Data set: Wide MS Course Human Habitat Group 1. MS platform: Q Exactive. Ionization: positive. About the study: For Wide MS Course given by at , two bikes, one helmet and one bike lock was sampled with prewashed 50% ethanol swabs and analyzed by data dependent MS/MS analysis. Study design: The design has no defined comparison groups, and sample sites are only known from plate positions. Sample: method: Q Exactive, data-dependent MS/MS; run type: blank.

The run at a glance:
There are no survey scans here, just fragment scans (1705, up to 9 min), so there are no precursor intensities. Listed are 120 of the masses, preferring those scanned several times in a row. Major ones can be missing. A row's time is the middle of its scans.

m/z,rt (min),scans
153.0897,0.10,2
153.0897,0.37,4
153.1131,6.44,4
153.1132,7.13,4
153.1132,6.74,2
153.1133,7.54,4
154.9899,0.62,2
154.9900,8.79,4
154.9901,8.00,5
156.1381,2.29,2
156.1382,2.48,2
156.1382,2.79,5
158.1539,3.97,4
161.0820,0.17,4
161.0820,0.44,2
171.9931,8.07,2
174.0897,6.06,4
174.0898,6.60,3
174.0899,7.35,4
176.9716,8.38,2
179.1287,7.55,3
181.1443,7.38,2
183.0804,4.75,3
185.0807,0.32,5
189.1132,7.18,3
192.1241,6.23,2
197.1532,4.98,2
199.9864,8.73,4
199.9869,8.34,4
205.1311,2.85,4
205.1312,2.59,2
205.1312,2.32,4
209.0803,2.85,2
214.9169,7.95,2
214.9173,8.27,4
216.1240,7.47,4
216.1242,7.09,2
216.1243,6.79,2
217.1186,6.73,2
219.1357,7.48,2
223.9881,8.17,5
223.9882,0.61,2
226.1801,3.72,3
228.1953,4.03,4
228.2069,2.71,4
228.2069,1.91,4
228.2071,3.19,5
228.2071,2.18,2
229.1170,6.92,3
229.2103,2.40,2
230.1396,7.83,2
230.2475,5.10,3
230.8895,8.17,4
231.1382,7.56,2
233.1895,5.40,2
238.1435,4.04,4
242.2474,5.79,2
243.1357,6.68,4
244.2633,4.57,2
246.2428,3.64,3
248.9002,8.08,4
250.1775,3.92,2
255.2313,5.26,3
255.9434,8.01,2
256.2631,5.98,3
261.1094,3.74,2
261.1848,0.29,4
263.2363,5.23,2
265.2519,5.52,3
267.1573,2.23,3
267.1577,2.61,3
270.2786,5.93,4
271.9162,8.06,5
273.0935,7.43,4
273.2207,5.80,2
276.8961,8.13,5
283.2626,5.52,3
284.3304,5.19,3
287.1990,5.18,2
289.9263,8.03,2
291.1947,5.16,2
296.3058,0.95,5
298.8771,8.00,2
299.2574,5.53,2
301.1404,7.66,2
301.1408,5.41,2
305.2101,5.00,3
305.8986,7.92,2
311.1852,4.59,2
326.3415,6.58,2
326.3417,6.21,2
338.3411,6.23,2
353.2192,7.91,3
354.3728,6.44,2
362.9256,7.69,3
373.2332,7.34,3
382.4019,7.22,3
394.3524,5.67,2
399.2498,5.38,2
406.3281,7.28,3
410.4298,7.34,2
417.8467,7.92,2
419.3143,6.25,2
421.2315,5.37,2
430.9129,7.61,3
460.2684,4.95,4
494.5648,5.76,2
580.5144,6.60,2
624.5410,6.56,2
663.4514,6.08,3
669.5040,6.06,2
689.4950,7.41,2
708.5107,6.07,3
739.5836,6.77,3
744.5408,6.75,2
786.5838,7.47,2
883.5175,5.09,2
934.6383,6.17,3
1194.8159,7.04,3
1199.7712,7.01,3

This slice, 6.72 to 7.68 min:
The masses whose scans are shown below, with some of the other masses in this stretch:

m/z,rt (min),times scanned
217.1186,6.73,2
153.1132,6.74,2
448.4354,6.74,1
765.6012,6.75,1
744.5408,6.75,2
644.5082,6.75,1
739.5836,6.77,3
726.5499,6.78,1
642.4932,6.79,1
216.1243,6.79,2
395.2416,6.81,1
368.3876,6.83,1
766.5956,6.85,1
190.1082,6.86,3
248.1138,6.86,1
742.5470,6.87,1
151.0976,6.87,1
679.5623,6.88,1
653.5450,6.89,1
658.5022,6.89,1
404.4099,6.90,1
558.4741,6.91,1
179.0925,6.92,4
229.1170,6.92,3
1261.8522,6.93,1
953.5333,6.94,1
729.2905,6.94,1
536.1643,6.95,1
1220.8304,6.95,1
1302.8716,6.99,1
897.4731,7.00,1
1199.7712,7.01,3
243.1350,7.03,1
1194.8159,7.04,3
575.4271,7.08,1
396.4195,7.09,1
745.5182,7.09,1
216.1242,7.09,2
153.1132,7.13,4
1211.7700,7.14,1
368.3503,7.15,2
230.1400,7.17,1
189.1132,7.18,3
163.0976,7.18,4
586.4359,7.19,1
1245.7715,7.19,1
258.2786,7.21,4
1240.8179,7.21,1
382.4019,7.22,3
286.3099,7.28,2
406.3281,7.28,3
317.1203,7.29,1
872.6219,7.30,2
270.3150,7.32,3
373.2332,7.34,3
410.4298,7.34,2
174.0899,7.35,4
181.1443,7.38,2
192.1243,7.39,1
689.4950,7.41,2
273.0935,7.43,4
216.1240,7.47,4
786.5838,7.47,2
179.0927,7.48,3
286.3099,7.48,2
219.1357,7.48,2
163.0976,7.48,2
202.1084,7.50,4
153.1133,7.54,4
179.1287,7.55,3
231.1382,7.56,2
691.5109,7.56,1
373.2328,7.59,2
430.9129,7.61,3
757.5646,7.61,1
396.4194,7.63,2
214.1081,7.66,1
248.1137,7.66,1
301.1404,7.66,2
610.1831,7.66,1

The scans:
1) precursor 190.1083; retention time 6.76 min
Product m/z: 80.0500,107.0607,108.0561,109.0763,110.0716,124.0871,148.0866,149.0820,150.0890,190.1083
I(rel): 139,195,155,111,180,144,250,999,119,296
Composition C9H12N5+; not identified further. (p = 0.97)

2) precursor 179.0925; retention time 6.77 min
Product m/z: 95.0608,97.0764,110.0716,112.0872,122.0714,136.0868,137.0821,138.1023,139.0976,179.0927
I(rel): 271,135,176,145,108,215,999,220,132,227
Composition C8H11N4O+; not identified further. (p = 0.96)

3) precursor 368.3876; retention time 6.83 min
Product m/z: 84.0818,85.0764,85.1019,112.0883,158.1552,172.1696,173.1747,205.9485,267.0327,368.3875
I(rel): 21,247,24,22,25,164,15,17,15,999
Ion formula probably C24H50NO+.

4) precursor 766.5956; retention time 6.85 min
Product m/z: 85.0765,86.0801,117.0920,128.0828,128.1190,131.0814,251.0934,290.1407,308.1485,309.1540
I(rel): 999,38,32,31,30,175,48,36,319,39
Small ions: 131.0814 C5H11N2O2+, 85.0765 C4H9N2+. Formula: undetermined. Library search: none.

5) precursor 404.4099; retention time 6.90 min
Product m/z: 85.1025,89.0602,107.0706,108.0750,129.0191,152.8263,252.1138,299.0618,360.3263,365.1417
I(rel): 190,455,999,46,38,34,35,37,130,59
Small ions: 107.0706 C4H11O3+, 89.0602 C4H9O2+. Formula: undetermined. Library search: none.

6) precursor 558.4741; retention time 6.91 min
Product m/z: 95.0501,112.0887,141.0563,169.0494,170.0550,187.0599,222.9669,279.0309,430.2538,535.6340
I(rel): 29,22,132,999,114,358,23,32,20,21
Likely formula C32H60O6 ([M+NH4]+, ion C32H64NO6+). (p = 0.83)

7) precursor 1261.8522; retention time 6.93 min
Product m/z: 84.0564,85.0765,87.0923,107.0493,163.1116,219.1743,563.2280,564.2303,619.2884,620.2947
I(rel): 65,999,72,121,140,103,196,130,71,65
Small ions: 163.1116 C11H15O+, 107.0493 C7H7O+, 87.0923 C4H11N2+, 85.0765 C4H9N2+. Formula: undetermined. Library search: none.

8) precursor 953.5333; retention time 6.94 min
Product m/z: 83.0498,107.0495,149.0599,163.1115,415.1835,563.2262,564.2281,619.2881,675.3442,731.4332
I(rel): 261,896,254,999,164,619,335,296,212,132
Small ions: 107.0495 C7H7O+, 83.0498 C5H7O+. Formula: undetermined. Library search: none.

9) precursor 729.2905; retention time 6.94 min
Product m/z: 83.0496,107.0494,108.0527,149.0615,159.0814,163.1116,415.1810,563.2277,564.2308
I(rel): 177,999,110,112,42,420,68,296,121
[M+H]+ of C41H44O12; best candidate, uncertain: O=C(CCc1ccc(O)cc1)OCC(COC(=O)CCc1ccc(O)cc1)(COC(=O)CCc1ccc(O)cc1)COC(=O)CCc1ccc(O)cc1. (p = 0.65).
Candidates for C41H44O12 [M+H]+, with the chance of each:
- O=C(CCc1ccc(O)cc1)OCC(COC(=O)CCc1ccc(O)cc1)(COC(=O)CCc1ccc(O)cc1)COC(=O)CCc1ccc(O)cc1 (65%)
- other (35%)

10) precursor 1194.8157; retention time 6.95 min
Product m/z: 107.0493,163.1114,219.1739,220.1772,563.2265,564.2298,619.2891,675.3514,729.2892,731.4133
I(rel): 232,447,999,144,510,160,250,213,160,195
Likely Antioxidant 1010, CC(C)(C)c1cc(CCC(=O)OCC(COC(=O)CCc2cc(C(C)(C)C)c(O)c(C(C)(C)C)c2)(COC(=O)CCc2cc(C(C)(C)C)c(O)c(C(C)(C)C)c2)COC(=O)CCc2cc(C(C)(C)C)c(O)c(C(C)(C)C)c2)cc(C(C)(C)C)c1O (C73H108O12, [M+NH4]+). (p = 0.84).
Candidates for C73H108O12 [M+NH4]+, with the chance of each:
- Antioxidant 1010, CC(C)(C)c1cc(CCC(=O)OCC(COC(=O)CCc2cc(C(C)(C)C)c(O)c(C(C)(C)C)c2)(COC(=O)CCc2cc(C(C)(C)C)c(O)c(C(C)(C)C)c2)COC(=O)CCc2cc(C(C)(C)C)c(O)c(C(C)(C)C)c2)cc(C(C)(C)C)c1O (84%)
- other (16%)

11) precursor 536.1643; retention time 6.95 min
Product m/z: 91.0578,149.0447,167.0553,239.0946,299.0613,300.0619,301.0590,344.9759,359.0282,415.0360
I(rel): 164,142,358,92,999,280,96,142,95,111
Likely siloxane background ion. (p = 0.95)

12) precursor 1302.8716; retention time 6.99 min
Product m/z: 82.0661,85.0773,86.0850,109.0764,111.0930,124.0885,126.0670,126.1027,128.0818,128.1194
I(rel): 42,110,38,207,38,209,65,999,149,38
Small ions: 128.0818 C5H10N3O+, 126.1027 C6H12N3+, 109.0764 C6H9N2+. Formula: undetermined. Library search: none.

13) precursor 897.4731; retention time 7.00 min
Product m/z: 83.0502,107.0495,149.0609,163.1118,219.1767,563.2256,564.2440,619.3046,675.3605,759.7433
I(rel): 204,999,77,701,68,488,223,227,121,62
Small ions: 163.1118 C11H15O+, 107.0495 C7H7O+. Formula: undetermined. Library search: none.

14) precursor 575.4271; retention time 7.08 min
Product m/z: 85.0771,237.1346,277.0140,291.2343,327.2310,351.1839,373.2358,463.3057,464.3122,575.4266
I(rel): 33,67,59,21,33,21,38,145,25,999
Ion formula probably C33H60NaO6+.

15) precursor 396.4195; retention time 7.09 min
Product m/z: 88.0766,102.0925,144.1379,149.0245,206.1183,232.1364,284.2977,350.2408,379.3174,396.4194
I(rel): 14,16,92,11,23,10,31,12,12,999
Likely N-octadecyloctanamide, CCCCCCCCCCCCCCCCCCNC(=O)CCCCCCC or a close isomer (C26H53NO, [M+H]+). (p = 0.72) Class: Fatty Acyls. A better scan would help confirm this.

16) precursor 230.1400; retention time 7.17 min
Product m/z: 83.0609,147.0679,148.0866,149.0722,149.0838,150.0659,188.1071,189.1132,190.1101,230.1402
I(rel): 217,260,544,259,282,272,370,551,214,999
Ion formula probably C12H16N5+. This ion alone may not settle the call.

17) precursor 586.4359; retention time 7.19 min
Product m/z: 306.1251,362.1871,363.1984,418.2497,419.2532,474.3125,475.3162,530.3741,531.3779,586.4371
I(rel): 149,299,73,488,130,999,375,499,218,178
Likely formula C36H60NO3P ([M+H]+, ion C36H61NO3P+).

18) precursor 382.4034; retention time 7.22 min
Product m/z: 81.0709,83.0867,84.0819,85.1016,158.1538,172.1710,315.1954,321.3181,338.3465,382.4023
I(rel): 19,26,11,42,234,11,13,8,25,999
Small ions: 158.1538 C9H20NO+, 85.1016 C6H13+. Ranked ion formulas (unconfirmed): C25H52NO+ 0.62. If right, neutral C25H51NO, [M+H]+. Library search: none.

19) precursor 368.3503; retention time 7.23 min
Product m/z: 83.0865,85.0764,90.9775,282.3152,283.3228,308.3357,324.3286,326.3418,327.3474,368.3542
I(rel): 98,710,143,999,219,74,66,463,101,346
Mass differences fit C2H2O to 326.3418. Small ions: 85.0764 C4H9N2+. Formula: undetermined. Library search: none.

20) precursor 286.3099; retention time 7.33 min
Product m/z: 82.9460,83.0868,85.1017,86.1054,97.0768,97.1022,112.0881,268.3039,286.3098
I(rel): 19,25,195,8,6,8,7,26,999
Composition C18H40NO+; not identified further. (p = 0.99)

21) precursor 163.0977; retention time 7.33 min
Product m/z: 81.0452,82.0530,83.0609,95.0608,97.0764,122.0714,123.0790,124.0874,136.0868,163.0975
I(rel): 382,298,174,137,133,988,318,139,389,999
Composition C8H11N4+; not identified further. (p = 1.00)

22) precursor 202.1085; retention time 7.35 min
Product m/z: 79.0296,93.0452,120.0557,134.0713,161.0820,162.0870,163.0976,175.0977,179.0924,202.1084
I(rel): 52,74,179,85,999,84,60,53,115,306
Composition C10H12N5+; not identified further. (p = 0.99)

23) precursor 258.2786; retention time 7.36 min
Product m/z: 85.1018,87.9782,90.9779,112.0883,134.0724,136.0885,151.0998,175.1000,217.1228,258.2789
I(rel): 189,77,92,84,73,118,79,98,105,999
Ion formula probably C16H36NO+. A better scan would help confirm this.

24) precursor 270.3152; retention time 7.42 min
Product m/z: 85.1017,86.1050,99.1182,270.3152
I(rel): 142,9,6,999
Composition C18H40N+; not identified further. (p = 1.00) Class: Organonitrogen compounds.

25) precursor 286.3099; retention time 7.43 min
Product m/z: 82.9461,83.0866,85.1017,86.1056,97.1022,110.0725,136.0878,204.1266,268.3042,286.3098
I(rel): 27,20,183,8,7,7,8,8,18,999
Composition C18H40NO+; not identified further. (p = 0.99)

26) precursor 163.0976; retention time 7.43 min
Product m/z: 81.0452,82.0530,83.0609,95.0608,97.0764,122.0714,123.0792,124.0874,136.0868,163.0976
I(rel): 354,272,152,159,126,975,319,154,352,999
Composition C8H11N4+; not identified further. (p = 1.00)

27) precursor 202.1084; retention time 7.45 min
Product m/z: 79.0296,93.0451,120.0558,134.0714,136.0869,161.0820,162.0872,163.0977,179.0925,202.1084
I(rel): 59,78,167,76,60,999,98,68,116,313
Composition C10H12N5+; not identified further. (p = 0.99)

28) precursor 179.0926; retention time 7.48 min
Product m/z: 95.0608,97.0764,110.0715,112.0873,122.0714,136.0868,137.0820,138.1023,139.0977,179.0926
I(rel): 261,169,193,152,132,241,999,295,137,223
Composition C8H11N4O+; not identified further. (p = 0.96)

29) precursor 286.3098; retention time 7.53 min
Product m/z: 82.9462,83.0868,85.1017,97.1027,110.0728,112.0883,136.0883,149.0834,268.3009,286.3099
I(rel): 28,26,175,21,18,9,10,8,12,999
Composition C18H40NO+; not identified further. (p = 0.99)

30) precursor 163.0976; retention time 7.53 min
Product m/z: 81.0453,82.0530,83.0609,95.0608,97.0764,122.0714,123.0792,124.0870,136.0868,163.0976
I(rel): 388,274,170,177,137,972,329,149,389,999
Composition C8H11N4+; not identified further. (p = 1.00)

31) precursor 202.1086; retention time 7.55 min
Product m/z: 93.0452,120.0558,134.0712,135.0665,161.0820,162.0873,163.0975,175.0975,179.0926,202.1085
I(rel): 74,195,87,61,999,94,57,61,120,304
Composition C10H12N5+; not identified further. (p = 0.99)

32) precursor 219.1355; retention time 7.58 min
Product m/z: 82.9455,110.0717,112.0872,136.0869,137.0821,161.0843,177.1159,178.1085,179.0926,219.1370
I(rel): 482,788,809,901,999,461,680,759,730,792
Ion formula probably C10H15N6+. A better scan would help confirm this.

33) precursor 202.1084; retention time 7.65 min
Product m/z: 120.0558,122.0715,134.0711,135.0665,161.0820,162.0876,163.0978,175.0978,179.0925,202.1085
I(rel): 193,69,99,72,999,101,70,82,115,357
Composition C10H12N5+; not identified further. (p = 0.99)

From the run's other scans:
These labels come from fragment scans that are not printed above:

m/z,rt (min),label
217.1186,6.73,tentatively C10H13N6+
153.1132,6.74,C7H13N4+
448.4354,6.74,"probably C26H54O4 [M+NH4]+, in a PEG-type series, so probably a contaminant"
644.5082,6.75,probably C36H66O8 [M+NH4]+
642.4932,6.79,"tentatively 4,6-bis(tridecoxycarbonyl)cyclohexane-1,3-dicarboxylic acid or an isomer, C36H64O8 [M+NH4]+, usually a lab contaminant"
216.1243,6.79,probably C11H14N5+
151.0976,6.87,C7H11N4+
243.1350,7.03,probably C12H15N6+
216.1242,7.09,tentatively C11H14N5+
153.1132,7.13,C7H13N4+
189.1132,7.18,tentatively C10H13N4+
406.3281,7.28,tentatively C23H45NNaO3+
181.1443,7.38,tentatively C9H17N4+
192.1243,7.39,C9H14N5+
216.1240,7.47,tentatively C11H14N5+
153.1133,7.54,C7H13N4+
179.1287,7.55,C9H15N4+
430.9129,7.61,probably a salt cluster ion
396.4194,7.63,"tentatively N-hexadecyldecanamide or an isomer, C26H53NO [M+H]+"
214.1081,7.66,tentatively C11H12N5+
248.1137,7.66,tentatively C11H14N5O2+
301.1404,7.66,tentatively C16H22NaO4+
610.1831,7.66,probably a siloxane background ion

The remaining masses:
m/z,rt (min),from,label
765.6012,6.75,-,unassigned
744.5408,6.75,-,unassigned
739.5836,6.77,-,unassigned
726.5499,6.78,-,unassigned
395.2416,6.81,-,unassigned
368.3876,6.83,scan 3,tentatively C24H50NO+
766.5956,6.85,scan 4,unassigned
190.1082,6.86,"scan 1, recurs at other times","C9H12N5+ (perhaps background, or a peak's tail)"
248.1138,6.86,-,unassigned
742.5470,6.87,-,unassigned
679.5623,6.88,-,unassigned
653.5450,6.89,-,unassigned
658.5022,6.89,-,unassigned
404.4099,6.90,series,"probably an ethoxylated polymer, in a series with steps of C2H4O"
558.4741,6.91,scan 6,probably C32H60O6 [M+NH4]+
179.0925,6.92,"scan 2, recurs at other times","C8H11N4O+ (perhaps background, or a peak's tail)"
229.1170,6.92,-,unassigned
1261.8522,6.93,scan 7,unassigned
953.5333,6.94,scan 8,unassigned
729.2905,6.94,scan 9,"tentatively O=C(CCc1ccc(O)cc1)OCC(COC(=O)CCc1ccc(O)cc1)(COC(=O)CCc1ccc(O)cc1)COC(=O)CCc1ccc(O)cc1, C41H44O12 [M+H]+, usually a lab contaminant"
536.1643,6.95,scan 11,probably a siloxane background ion
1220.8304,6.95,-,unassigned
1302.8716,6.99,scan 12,unassigned
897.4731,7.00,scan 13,unassigned
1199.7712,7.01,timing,"probably [M+Na]+ of the molecule that gives 1194.8159 (likely Antioxidant 1010), usually a lab contaminant"
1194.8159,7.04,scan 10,"likely Antioxidant 1010, C73H108O12 [M+NH4]+, usually a lab contaminant"
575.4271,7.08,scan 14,tentatively C33H60NaO6+
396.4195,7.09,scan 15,"likely N-octadecyloctanamide or an isomer, C26H53NO [M+H]+"
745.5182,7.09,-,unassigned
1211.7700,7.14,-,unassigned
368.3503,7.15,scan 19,unassigned
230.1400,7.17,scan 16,tentatively C12H16N5+
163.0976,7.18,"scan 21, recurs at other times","C8H11N4+ (perhaps background, or a peak's tail)"
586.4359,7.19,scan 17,probably C36H60NO3P [M+H]+
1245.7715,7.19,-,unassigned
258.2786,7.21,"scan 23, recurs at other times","tentatively C16H36NO+ (perhaps background, or a peak's tail)"
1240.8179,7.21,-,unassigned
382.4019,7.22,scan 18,unassigned
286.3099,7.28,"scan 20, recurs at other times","C18H40NO+ (perhaps background, or a peak's tail)"
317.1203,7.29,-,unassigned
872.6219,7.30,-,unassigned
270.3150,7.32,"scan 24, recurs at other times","C18H40N+ (perhaps background, or a peak's tail)"
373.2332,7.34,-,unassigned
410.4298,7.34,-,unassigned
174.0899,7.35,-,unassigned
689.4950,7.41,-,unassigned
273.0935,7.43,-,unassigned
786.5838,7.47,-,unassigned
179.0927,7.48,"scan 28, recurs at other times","C8H11N4O+ (perhaps background, or a peak's tail)"
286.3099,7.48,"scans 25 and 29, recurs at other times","C18H40NO+ (perhaps background, or a peak's tail)"
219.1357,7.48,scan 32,tentatively C10H15N6+
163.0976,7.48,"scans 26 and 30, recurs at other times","C8H11N4+ (perhaps background, or a peak's tail)"
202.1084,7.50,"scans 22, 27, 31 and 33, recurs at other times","C10H12N5+ (perhaps background, or a peak's tail)"
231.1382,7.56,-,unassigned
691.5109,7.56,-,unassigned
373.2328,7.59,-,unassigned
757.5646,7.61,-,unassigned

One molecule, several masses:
- At 7.04 min, 2 masses probably come from one molecule, likely Antioxidant 1010 (C73H108O12), usually a lab contaminant: 1194.8159 [M+NH4]+ and 1199.7712 [M+Na]+.